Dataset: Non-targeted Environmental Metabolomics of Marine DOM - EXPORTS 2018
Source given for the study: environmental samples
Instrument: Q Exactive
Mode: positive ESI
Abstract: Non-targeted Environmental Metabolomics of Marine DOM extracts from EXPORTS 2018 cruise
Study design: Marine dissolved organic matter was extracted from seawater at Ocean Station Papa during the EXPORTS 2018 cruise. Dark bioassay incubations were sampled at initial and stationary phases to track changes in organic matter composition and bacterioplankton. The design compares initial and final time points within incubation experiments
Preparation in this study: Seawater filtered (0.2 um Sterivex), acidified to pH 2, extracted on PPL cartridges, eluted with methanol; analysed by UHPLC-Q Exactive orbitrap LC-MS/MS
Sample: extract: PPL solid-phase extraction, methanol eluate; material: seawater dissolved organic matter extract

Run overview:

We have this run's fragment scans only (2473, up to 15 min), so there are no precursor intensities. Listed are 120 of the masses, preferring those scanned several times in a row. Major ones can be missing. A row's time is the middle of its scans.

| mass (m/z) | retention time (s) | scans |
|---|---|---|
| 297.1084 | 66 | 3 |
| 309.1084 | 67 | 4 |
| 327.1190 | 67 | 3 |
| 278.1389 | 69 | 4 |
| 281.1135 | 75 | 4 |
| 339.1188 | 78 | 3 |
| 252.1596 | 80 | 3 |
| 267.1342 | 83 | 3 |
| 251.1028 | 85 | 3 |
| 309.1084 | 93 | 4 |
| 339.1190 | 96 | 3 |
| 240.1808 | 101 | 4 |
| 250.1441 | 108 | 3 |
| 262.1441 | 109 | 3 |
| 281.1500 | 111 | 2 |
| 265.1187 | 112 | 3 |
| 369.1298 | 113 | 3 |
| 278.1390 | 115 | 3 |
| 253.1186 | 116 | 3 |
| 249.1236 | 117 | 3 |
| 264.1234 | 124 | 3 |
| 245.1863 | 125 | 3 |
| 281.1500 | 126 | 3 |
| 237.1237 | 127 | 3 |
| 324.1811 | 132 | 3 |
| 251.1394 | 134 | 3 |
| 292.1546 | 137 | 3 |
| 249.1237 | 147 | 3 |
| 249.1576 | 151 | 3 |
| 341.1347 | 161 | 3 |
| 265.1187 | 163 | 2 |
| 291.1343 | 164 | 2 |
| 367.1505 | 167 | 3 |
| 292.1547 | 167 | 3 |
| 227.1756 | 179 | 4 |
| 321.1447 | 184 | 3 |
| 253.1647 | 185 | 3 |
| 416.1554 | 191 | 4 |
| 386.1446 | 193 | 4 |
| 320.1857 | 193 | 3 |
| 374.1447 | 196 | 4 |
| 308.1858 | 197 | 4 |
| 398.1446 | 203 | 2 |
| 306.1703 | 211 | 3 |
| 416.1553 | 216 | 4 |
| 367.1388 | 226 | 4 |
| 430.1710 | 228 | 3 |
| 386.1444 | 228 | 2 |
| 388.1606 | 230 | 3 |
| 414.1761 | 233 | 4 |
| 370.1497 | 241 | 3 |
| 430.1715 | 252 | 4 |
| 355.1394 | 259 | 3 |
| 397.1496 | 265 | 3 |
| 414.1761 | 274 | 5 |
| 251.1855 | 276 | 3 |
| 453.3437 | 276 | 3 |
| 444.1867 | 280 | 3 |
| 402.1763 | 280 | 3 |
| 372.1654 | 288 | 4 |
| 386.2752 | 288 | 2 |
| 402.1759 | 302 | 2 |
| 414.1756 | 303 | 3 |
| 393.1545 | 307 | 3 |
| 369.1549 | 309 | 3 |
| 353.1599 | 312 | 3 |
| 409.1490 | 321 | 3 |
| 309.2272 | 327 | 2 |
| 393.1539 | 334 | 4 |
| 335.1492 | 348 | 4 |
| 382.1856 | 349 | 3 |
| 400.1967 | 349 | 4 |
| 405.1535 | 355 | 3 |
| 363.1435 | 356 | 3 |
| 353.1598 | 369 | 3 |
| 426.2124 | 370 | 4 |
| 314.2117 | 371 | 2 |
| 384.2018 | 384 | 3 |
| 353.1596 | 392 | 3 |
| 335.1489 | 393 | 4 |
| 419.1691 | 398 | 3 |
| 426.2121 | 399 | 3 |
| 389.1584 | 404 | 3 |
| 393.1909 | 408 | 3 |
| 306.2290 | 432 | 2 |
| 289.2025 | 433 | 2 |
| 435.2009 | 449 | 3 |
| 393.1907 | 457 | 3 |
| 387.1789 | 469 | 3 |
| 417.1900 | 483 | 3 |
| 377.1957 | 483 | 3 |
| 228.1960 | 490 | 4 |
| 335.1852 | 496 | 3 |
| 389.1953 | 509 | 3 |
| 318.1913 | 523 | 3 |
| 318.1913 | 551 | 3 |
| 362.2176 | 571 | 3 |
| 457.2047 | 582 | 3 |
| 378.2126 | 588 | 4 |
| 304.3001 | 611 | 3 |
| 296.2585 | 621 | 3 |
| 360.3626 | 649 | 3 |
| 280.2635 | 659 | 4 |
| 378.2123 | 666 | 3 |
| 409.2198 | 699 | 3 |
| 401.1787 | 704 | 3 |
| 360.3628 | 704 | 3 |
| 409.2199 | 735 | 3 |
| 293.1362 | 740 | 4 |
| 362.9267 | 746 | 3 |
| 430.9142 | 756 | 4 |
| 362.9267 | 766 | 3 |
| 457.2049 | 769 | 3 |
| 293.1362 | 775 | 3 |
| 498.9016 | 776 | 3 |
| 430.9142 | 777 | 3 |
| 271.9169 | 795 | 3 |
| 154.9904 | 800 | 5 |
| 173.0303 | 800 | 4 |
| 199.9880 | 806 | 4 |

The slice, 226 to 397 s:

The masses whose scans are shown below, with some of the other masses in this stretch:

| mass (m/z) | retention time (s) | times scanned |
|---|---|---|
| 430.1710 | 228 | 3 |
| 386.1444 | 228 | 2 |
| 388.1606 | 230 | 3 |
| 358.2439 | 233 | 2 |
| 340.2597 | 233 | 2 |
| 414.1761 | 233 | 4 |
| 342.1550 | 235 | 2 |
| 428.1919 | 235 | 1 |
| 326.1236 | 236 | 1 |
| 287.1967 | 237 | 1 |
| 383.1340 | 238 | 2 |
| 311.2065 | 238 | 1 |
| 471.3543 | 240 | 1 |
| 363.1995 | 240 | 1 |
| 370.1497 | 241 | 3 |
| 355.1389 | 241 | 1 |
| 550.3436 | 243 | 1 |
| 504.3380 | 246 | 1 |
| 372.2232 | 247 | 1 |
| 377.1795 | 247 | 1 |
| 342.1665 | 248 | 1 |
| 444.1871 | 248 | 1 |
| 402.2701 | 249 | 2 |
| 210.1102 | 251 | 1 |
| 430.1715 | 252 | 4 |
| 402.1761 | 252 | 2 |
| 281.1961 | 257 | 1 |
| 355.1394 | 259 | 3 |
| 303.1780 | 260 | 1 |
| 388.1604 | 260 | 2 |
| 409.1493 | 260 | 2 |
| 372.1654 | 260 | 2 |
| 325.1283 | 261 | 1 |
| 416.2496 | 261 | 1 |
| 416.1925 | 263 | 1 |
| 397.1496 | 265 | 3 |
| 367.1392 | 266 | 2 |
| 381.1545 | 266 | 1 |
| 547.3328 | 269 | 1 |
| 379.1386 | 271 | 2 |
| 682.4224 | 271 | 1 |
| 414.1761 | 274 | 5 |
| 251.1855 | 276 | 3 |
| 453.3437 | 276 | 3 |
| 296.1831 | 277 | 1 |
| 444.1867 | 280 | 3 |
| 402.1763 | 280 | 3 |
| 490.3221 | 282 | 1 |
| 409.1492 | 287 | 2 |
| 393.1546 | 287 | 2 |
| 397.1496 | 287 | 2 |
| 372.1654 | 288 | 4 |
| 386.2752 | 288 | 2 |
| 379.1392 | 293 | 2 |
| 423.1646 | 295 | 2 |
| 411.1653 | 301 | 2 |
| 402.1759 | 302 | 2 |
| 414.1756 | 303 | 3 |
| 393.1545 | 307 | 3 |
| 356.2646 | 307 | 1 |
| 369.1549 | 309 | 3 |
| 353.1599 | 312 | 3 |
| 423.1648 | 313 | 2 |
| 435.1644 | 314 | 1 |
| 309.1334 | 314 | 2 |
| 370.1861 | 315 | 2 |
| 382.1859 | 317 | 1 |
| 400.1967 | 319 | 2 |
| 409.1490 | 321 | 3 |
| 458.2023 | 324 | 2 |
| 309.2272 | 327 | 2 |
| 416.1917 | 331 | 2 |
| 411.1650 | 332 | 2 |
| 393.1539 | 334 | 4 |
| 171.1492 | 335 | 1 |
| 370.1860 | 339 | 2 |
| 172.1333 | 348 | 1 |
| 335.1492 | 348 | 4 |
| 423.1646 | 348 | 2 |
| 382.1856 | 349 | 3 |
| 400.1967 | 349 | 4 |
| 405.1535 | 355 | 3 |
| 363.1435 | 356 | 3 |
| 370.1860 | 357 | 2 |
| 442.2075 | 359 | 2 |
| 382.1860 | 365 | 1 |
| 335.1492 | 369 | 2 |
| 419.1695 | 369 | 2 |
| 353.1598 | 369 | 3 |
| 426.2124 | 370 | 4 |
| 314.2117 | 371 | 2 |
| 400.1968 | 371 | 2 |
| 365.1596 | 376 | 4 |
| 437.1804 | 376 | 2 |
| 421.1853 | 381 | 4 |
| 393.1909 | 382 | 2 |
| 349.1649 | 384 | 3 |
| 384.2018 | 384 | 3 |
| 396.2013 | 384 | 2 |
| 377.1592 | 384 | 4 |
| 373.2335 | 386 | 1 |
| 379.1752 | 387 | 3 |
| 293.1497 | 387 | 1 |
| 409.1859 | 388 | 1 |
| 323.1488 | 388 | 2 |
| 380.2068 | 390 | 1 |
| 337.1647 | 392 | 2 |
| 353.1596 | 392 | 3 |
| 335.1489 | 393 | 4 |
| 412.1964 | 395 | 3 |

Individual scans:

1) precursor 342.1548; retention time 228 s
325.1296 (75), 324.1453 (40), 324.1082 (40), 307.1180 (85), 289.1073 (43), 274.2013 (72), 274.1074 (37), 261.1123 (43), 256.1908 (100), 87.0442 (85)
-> Mass differences fit H2O to 324.1453, H2O + NH3 to 307.1180. Ion formula C16H24NO7+; adduct and structure open.

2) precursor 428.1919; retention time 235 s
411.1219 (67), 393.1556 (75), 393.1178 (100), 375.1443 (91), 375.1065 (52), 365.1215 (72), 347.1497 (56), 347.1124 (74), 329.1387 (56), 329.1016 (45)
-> Mass differences fit H2O + NH3 to 393.1556. Assigned ions: 393.1556 C20H25O8+, 375.1443 C20H23O7+. Ion C20H30NO9+, likely [M+NH4]+ of C20H26O9; structure open.

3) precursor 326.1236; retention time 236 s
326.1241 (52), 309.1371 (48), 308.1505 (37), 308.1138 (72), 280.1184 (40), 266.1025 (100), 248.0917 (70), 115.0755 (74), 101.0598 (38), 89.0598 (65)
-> Mass differences fit H2O to 308.1138, CH2O2 to 280.1184, C2H4O2 to 266.1025. Peaks explained: 308.1138 C15H18NO6+, 280.1184 C14H18NO5+, 266.1025 C13H16NO5+, 248.0917 C13H14NO4+, 115.0755 C6H11O2+, 89.0598 C4H9O2+. Tentatively O=C(O)CCCC(NC(Cc1ccc(O)cc1)C(=O)O)C(=O)O or a related isomer (C15H19NO7, [M+H]+).
Possible structures for C15H19NO7 [M+H]+ (probability): 0.27 O=C(O)CCCC(NC(Cc1ccc(O)cc1)C(=O)O)C(=O)O; 0.18 CC(=O)OC(C)C(NC(Cc1ccc(O)cc1)C(=O)O)C(=O)O; 0.55 something else

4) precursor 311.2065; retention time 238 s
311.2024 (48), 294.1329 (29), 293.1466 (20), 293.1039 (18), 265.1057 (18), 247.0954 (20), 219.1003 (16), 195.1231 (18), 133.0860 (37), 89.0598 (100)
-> Ion C14H31O7+, likely [M+H]+ of C14H30O7; structure open.

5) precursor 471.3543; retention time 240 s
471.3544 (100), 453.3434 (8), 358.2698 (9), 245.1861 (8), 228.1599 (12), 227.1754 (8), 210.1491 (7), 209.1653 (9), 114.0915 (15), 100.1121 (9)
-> Mass differences fit H2O to 453.3434. Assigned ions: 358.2698 C18H36N3O4+, 228.1599 C12H22NO3+, 114.0915 C6H12NO+, 100.1121 C6H14N+. Likely NCCCCCC(=O)NCCCCCC(=O)NCCCCCC(=O)NCCCCCC(=O)O (C24H46N4O5, [M+H]+). Likely class: Fatty Acyls.
Possible structures for C24H46N4O5 [M+H]+ (probability): 0.75 NCCCCCC(=O)NCCCCCC(=O)NCCCCCC(=O)NCCCCCC(=O)O; 0.25 something else

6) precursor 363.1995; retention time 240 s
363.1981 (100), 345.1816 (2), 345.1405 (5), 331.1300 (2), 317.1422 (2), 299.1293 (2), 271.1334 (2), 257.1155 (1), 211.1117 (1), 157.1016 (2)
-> Ion formula C15H32NaO8+; adduct and structure open. Another ion of the same compound would help confirm this.

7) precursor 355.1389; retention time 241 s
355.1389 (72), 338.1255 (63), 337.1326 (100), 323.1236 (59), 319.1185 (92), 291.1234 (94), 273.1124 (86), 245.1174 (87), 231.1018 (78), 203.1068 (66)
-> Mass differences fit 2 H2O to 319.1185, CH2O2 + H2O to 291.1234. Ion C17H23O8+, likely [M+H]+ of C17H22O8; structure open.

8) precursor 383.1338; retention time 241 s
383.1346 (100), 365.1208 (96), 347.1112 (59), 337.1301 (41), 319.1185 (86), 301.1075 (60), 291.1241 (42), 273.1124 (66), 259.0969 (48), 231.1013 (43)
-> Mass differences fit CH2O2 + H2O to 319.1185. Ion C18H23O9+, likely [M+H]+ of C18H22O9; structure open.

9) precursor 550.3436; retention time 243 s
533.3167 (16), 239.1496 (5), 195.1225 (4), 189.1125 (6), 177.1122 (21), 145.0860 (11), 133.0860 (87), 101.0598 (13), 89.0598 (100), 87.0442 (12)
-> Mass differences fit NH3 to 533.3167. Tentatively OCCOCCOCCOCC(COCCOCCO)(COCCOCCO)COCCOCCO or a related isomer (C23H48O13, [M+NH4]+).

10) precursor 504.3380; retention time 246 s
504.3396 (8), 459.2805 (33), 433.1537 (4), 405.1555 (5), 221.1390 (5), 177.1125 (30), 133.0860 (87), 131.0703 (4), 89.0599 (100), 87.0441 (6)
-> Mass differences fit C2H7N to 459.2805. Peaks explained: 459.2805 C20H43O11+, 221.1390 C10H21O5+, 177.1125 C8H17O4+, 133.0860 C6H13O3+, 89.0599 C4H9O2+, 87.0441 C4H7O2+. [M+NH4]+ of C22H46O11; best candidate, uncertain: CCOCCOCCOCCOCCOCCOCCOCCOCCOCCOCCO.
Possible structures for C22H46O11 [M+NH4]+ (probability): 0.54 CCOCCOCCOCCOCCOCCOCCOCCOCCOCCOCCO; 0.03 OCCOCCOCCOCCOCCCCOCCOCCOCCOCCOCCO; 0.43 something else

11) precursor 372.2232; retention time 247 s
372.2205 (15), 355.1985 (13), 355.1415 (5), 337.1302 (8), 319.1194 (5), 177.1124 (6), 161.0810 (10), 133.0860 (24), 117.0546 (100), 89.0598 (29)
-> Likely COC(=O)COCCOCCOCCOCCOCCOCCO (C15H30O9, [M+NH4]+).
Possible structures for C15H30O9 [M+NH4]+ (probability): 0.72 COC(=O)COCCOCCOCCOCCOCCOCCO; 0.05 O=C(O)CCOCCOCCOCCOCCOCCOCCO; 0.23 something else

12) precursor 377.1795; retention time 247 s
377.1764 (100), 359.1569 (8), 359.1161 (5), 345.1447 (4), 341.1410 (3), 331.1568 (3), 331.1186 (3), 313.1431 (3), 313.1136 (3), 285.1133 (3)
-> Elutes with scan 11, and the two masses fit one molecule, C15H30O9, as [M+NH4]+ there and [M+Na]+ here. From this scan alone: No annotation.

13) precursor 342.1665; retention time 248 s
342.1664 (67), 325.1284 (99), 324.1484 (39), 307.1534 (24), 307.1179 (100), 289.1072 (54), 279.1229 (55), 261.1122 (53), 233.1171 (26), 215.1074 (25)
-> Tentative composition C15H24N3O6+. A better scan would help confirm this.

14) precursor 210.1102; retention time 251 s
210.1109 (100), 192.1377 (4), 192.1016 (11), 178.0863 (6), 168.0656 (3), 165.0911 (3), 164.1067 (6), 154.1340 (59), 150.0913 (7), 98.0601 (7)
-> Ion formula C9H17NNaO3+; adduct and structure open. Another ion of the same compound would help confirm this.

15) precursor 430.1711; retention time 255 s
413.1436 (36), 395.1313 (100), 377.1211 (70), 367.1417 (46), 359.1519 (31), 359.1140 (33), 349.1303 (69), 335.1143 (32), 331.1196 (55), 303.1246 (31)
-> Mass differences fit NH3 to 413.1436. Ion formula C19H28NO10+; adduct and structure open. A better scan would help confirm this.

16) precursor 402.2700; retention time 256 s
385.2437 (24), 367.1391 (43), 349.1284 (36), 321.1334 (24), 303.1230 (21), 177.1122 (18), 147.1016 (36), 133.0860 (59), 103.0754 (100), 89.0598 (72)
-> Mass differences fit NH3 to 385.2437. Tentatively COCCOCCOCCOCCOCCOCCOCCOCCO or a related isomer (C17H36O9, [M+NH4]+).
Possible structures for C17H36O9 [M+NH4]+ (probability): 0.35 COCCOCCOCCOCCOCCOCCOCCOCCO; 0.65 something else

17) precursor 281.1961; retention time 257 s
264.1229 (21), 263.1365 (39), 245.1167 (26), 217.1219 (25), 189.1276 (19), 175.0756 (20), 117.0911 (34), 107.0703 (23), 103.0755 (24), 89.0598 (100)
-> Fragment formulas: 117.0911 C6H13O2+, 107.0703 C4H11O3+, 103.0755 C5H11O2+, 89.0598 C4H9O2+. Ion C13H29O6+, likely [M+H]+ of C13H28O6; structure open.

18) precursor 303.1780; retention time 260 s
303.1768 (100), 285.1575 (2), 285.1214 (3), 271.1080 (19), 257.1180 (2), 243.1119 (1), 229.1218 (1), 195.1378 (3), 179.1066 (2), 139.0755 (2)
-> Appears at about the same time as scan 17, and together they fit one molecule, C13H28O6, as [M+H]+ there and [M+Na]+ here. That would make the ion C13H28NaO6+.

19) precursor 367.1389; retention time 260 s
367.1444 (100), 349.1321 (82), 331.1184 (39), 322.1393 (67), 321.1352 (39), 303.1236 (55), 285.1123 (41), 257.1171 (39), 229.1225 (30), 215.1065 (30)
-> Mass differences fit 2 H2O to 331.1184, CH2O2 + H2O to 303.1236.

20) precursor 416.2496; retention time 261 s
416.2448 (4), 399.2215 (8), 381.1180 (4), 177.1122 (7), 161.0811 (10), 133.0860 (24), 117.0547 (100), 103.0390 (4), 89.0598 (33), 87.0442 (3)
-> Tentatively COC(=O)COCCOCCOCCOCCOCCOCCOCCO or a related isomer (C17H34O10, [M+NH4]+). Likely class: Carboxylic acids and derivatives.
Possible structures for C17H34O10 [M+NH4]+ (probability): 0.38 COC(=O)COCCOCCOCCOCCOCCOCCOCCO; 0.62 something else

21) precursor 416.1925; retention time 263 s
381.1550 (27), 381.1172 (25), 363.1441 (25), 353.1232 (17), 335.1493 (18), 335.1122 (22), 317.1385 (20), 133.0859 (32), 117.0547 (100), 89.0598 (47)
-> Mass differences fit H2O + NH3 to 381.1550. Fragment formulas: 381.1550 C19H25O8+, 363.1441 C19H23O7+, 335.1122 C17H19O7+, 133.0859 C6H13O3+, 117.0547 C5H9O3+, 89.0598 C4H9O2+. Ion C19H30NO9+, likely [M+NH4]+ of C19H26O9; structure open.

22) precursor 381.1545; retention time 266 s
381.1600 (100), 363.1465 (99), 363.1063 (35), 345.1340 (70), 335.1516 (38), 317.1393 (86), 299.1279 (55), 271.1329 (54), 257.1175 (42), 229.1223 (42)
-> Mass differences fit 2 H2O to 345.1340, CH2O2 + H2O to 317.1393.

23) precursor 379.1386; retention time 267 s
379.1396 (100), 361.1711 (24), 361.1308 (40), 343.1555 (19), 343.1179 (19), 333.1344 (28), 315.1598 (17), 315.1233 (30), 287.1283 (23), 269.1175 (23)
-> Mass differences fit 2 H2O to 343.1179, CH2O2 + H2O to 315.1233. Ion formula C19H23O8+; adduct and structure open.

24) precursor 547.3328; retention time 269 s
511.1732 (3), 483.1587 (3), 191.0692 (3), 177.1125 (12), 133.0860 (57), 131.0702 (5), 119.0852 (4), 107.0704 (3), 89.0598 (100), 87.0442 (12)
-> Likely dodecaethylene glycol, OCCOCCOCCOCCOCCOCCOCCOCCOCCOCCOCCOCCO (C24H50O13, [M+H]+).
Possible structures for C24H50O13 [M+H]+ (probability): 0.82 dodecaethylene glycol, OCCOCCOCCOCCOCCOCCOCCOCCOCCOCCOCCOCCO; 0.18 something else

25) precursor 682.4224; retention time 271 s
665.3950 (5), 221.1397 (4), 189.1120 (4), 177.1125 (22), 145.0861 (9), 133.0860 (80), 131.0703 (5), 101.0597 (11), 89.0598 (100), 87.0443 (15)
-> Ion C29H64NO16+, likely [M+NH4]+ of C29H60O16; structure open.
Possible structures for C29H60O16 [M+NH4]+ (probability): 0.09 OCCOCCOCCOCCOCCOCCOCCOCC(O)COCCOCCOCCOCCOCCOCCO (in silico); 0.05 COC(O)COCCOCCOCCOCCOCCOCCOCCOCCOCCOCCOCCOCCOCCO; 0.03 OCCOCCOCCOCCOCCOCCOCC(O)CC(O)COCCOCCOCCOCCOCCOCCO (in silico); 0.83 something else

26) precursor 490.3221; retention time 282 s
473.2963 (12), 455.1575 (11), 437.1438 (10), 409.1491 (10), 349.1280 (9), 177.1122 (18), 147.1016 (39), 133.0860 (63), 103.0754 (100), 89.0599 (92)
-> Mass differences fit NH3 to 473.2963. Likely COCCOCCOCCOCCOCCOCCOCCOCCOCCOCCO (C21H44O11, [M+NH4]+). Likely class: Organooxygen compounds.
Possible structures for C21H44O11 [M+NH4]+ (probability): 0.71 COCCOCCOCCOCCOCCOCCOCCOCCOCCOCCO; 0.29 something else

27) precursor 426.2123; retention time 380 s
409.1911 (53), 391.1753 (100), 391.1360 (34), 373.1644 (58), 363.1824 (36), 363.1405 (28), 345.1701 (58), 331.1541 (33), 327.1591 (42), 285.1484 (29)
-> Ion C21H32NO8+, likely [M+NH4]+ of C21H28O8; structure open.

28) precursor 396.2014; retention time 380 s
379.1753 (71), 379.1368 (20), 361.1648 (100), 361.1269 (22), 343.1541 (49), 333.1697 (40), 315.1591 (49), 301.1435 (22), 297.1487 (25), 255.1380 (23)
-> Peaks explained: 379.1753 C20H27O7+, 361.1648 C20H25O6+, 343.1541 C20H23O5+, 315.1591 C19H23O4+. Ion C20H30NO7+, likely [M+NH4]+ of C20H26O7; structure open.

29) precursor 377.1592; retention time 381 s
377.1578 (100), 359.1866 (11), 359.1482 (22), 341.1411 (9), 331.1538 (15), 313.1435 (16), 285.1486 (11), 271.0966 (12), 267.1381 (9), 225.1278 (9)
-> Ion formula C20H25O7+; adduct and structure open.

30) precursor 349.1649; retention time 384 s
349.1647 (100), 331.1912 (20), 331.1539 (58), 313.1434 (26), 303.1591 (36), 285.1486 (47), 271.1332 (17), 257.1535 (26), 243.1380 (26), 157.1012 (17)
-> Assigned product ions: 331.1539 C19H23O5+, 313.1434 C19H21O4+, 303.1591 C18H23O4+, 285.1486 C18H21O3+, 257.1535 C17H21O2+, 243.1380 C16H19O2+. Ion formula C19H25O6+; adduct and structure open.

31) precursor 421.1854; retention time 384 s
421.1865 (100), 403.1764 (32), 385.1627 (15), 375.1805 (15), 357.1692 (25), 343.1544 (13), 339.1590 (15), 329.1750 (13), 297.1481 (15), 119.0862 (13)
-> Ion C22H29O8+, likely [M+H]+ of C22H28O8; structure open.

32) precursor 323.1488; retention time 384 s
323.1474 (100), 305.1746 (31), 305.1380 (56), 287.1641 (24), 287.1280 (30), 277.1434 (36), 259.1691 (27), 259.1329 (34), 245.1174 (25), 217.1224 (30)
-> Assigned product ions: 305.1380 C17H21O5+, 277.1434 C16H21O4+, 259.1329 C16H19O3+. Ion C17H23O6+, likely [M+H]+ of C17H22O6; structure open.

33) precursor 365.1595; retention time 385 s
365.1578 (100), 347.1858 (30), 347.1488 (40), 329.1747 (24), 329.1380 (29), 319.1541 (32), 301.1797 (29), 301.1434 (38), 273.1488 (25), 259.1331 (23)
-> Ion formula C19H25O7+; adduct and structure open.

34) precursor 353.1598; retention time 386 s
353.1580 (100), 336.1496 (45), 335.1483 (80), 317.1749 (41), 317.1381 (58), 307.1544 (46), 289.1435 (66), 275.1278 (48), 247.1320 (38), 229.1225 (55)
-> Ion C18H25O7+, likely [M+H]+ of C18H24O7; structure open.

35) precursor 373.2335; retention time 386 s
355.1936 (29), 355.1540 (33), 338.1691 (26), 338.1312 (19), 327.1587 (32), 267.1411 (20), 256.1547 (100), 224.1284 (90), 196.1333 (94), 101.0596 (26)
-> Tentative composition C18H33N2O6+.

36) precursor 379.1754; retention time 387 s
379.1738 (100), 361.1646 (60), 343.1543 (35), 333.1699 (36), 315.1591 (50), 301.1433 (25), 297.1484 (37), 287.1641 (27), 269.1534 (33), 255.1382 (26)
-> Ion formula C20H27O7+; adduct and structure open.

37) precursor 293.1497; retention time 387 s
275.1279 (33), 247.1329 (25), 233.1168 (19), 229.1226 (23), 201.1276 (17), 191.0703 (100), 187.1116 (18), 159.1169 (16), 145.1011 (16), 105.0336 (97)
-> Ion formula C15H21N2O4+; adduct and structure open. Another ion of the same compound would help confirm this.

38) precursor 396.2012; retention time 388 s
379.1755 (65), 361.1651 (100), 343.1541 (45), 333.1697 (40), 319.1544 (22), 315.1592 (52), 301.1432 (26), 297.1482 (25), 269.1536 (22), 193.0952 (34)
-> Ion formula C20H30NO7+; adduct and structure open.

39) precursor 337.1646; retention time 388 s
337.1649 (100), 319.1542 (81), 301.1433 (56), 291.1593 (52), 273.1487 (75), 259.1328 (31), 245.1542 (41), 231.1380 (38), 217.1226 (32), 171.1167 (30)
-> Ion formula C18H25O6+; adduct and structure open.

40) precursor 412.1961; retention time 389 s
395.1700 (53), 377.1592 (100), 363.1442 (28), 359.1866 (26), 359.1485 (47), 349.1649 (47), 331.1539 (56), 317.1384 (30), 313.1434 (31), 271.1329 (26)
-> Ion C20H30NO8+, likely [M+NH4]+ of C20H26O8; structure open.

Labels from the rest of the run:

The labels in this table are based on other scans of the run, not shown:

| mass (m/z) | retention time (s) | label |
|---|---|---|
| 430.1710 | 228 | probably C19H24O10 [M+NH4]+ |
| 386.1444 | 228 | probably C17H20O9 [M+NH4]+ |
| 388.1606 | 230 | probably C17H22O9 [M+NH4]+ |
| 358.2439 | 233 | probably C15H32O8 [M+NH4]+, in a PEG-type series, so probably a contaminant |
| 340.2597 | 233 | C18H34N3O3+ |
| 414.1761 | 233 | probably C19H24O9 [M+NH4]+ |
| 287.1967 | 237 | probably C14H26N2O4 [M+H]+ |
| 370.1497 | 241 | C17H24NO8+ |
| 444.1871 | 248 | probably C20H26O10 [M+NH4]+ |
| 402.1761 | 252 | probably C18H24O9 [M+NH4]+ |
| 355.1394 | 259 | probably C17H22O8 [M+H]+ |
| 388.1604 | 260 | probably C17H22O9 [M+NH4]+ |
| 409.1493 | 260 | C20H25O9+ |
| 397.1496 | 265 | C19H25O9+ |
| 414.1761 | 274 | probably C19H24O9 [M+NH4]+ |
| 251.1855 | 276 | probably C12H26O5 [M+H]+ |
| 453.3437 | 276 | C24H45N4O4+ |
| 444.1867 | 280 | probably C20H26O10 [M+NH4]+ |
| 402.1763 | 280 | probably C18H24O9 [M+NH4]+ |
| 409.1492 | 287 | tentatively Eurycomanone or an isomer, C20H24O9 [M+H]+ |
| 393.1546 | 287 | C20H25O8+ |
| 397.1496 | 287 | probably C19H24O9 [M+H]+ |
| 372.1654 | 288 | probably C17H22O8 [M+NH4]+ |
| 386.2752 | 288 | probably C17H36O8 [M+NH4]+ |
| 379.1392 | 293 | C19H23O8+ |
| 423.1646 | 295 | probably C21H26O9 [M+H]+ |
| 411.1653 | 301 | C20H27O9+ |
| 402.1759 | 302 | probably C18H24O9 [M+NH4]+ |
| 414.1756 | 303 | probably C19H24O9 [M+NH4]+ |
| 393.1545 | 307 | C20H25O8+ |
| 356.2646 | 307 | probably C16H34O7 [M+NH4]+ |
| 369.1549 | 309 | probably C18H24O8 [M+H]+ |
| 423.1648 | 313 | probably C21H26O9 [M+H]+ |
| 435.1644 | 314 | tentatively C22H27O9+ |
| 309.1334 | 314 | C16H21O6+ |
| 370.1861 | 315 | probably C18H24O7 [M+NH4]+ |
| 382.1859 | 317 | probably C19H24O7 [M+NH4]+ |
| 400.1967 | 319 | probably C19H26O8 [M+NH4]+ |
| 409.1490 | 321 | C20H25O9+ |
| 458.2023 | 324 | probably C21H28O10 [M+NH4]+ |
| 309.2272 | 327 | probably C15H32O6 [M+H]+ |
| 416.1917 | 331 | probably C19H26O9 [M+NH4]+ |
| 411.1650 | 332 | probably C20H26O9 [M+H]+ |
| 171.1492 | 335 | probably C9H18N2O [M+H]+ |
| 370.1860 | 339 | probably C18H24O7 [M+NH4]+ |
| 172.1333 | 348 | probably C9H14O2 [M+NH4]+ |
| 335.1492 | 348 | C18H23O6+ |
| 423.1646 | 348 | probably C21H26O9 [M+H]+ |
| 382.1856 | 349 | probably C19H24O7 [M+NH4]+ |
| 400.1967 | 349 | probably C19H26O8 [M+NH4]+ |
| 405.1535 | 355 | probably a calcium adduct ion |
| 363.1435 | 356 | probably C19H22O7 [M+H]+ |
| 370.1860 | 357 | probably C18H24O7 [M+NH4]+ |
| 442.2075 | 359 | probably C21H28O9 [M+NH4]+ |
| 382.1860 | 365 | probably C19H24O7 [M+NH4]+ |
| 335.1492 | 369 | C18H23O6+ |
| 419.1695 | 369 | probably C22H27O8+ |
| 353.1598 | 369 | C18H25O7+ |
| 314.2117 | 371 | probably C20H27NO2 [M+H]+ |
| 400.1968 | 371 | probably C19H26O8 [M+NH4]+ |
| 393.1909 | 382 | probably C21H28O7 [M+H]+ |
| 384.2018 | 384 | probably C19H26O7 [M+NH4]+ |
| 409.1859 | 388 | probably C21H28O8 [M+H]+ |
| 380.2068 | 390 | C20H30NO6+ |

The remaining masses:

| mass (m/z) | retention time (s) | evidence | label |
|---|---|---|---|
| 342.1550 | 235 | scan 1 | C16H24NO7+ |
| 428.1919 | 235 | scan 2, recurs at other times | probably C20H26O9 [M+NH4]+ (perhaps background, or a peak's tail) |
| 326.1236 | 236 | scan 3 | tentatively O=C(O)CCCC(NC(Cc1ccc(O)cc1)C(=O)O)C(=O)O or an isomer, C15H19NO7 [M+H]+ |
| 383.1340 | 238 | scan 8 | probably C18H22O9 [M+H]+ |
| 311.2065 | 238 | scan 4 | probably C14H30O7 [M+H]+ |
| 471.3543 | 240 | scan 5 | likely NCCCCCC(=O)NCCCCCC(=O)NCCCCCC(=O)NCCCCCC(=O)O, C24H46N4O5 [M+H]+, usually a lab contaminant |
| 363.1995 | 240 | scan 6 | probably C15H32NaO8+ |
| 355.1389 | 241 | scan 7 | probably C17H22O8 [M+H]+ |
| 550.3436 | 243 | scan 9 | tentatively OCCOCCOCCOCC(COCCOCCO)(COCCOCCO)COCCOCCO or an isomer, C23H48O13 [M+NH4]+, usually a lab contaminant |
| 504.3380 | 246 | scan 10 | tentatively CCOCCOCCOCCOCCOCCOCCOCCOCCOCCOCCO, C22H46O11 [M+NH4]+, usually a lab contaminant |
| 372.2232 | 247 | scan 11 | likely COC(=O)COCCOCCOCCOCCOCCOCCO, C15H30O9 [M+NH4]+, usually a lab contaminant |
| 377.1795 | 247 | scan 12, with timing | probably [M+Na]+ of the molecule that gives 372.2232 (likely COC(=O)COCCOCCOCCOCCOCCOCCO), usually a lab contaminant |
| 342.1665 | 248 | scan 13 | tentatively C15H24N3O6+ |
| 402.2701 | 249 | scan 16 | tentatively COCCOCCOCCOCCOCCOCCOCCOCCO or an isomer, C17H36O9 [M+NH4]+, usually a lab contaminant |
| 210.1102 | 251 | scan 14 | probably C9H17NNaO3+ |
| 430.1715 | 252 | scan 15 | probably C19H28NO10+ |
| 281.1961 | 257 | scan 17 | probably C13H28O6 [M+H]+ |
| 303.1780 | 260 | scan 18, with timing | probably [M+Na]+ of the molecule that gives 281.1961 (C13H28O6) |
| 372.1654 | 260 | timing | probably [M+NH4]+ of the molecule that gives 355.1394 (C17H22O8) |
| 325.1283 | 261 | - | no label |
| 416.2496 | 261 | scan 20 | tentatively COC(=O)COCCOCCOCCOCCOCCOCCOCCO or an isomer, C17H34O10 [M+NH4]+, usually a lab contaminant |
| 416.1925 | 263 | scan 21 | probably C19H26O9 [M+NH4]+ |
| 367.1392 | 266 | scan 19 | no label |
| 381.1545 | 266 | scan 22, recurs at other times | no label (perhaps background, or a peak's tail) |
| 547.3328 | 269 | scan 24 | likely dodecaethylene glycol, C24H50O13 [M+H]+, usually a lab contaminant |
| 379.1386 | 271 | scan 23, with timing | probably [M+H-H2O]+ of the molecule that gives 414.1761 (C19H24O9) |
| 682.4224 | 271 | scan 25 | probably C29H60O16 [M+NH4]+, in a PEG-type series, so probably a contaminant |
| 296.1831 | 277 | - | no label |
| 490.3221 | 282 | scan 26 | likely COCCOCCOCCOCCOCCOCCOCCOCCOCCOCCO, C21H44O11 [M+NH4]+, usually a lab contaminant |
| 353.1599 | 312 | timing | probably [M+H]+ of the molecule that gives 370.1861 (C18H24O7) |
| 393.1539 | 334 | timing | probably [M+H-H2O]+ of the molecule that gives 411.1650 (C20H26O9) |
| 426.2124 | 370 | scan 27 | probably C21H28O8 [M+NH4]+ |
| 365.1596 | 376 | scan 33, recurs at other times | C19H25O7+ (perhaps background, or a peak's tail) |
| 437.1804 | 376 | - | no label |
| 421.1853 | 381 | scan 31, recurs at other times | probably C22H28O8 [M+H]+ (perhaps background, or a peak's tail) |
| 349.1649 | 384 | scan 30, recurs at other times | C19H25O6+ (perhaps background, or a peak's tail) |
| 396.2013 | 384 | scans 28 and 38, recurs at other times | probably C20H26O7 [M+NH4]+ (perhaps background, or a peak's tail) |
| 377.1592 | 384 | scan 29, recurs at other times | C20H25O7+ (perhaps background, or a peak's tail) |
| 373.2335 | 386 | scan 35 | tentatively C18H33N2O6+ |
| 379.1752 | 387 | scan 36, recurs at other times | C20H27O7+ (perhaps background, or a peak's tail) |
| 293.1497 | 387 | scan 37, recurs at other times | probably C15H21N2O4+ (perhaps background, or a peak's tail) |
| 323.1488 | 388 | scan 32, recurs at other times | probably C17H22O6 [M+H]+ (perhaps background, or a peak's tail) |
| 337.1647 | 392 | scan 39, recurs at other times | C18H25O6+ (perhaps background, or a peak's tail) |
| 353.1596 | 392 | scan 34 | probably C18H24O7 [M+H]+ |
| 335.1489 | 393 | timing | probably [M+H-H2O]+ of the molecule that gives 353.1596 (C18H24O7) |
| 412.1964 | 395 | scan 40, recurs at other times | probably C20H26O8 [M+NH4]+ (perhaps background, or a peak's tail) |

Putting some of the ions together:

- At 247 s, 2 masses probably come from one molecule, likely COC(=O)COCCOCCOCCOCCOCCOCCO (C15H30O9), usually a lab contaminant: 372.2232 [M+NH4]+ and 377.1795 [M+Na]+.
- At 257 s, 2 masses probably come from one molecule, C13H28O6: 281.1961 [M+H]+ and 303.1780 [M+Na]+.
- At 259 s, 2 masses probably come from one molecule, C17H22O8: 355.1394 [M+H]+ and 372.1654 [M+NH4]+.
- At 274 s, 2 masses probably come from one molecule, C19H24O9: 414.1761 [M+NH4]+ and 379.1386 [M+H-H2O]+.
- At 315 s, 2 masses probably come from one molecule, C18H24O7: 370.1861 [M+NH4]+ and 353.1599 [M+H]+.
- At 332 s, 2 masses probably come from one molecule, C20H26O9: 411.1650 [M+H]+ and 393.1539 [M+H-H2O]+.
- At 392 s, 2 masses probably come from one molecule, C18H24O7: 353.1596 [M+H]+ and 335.1489 [M+H-H2O]+.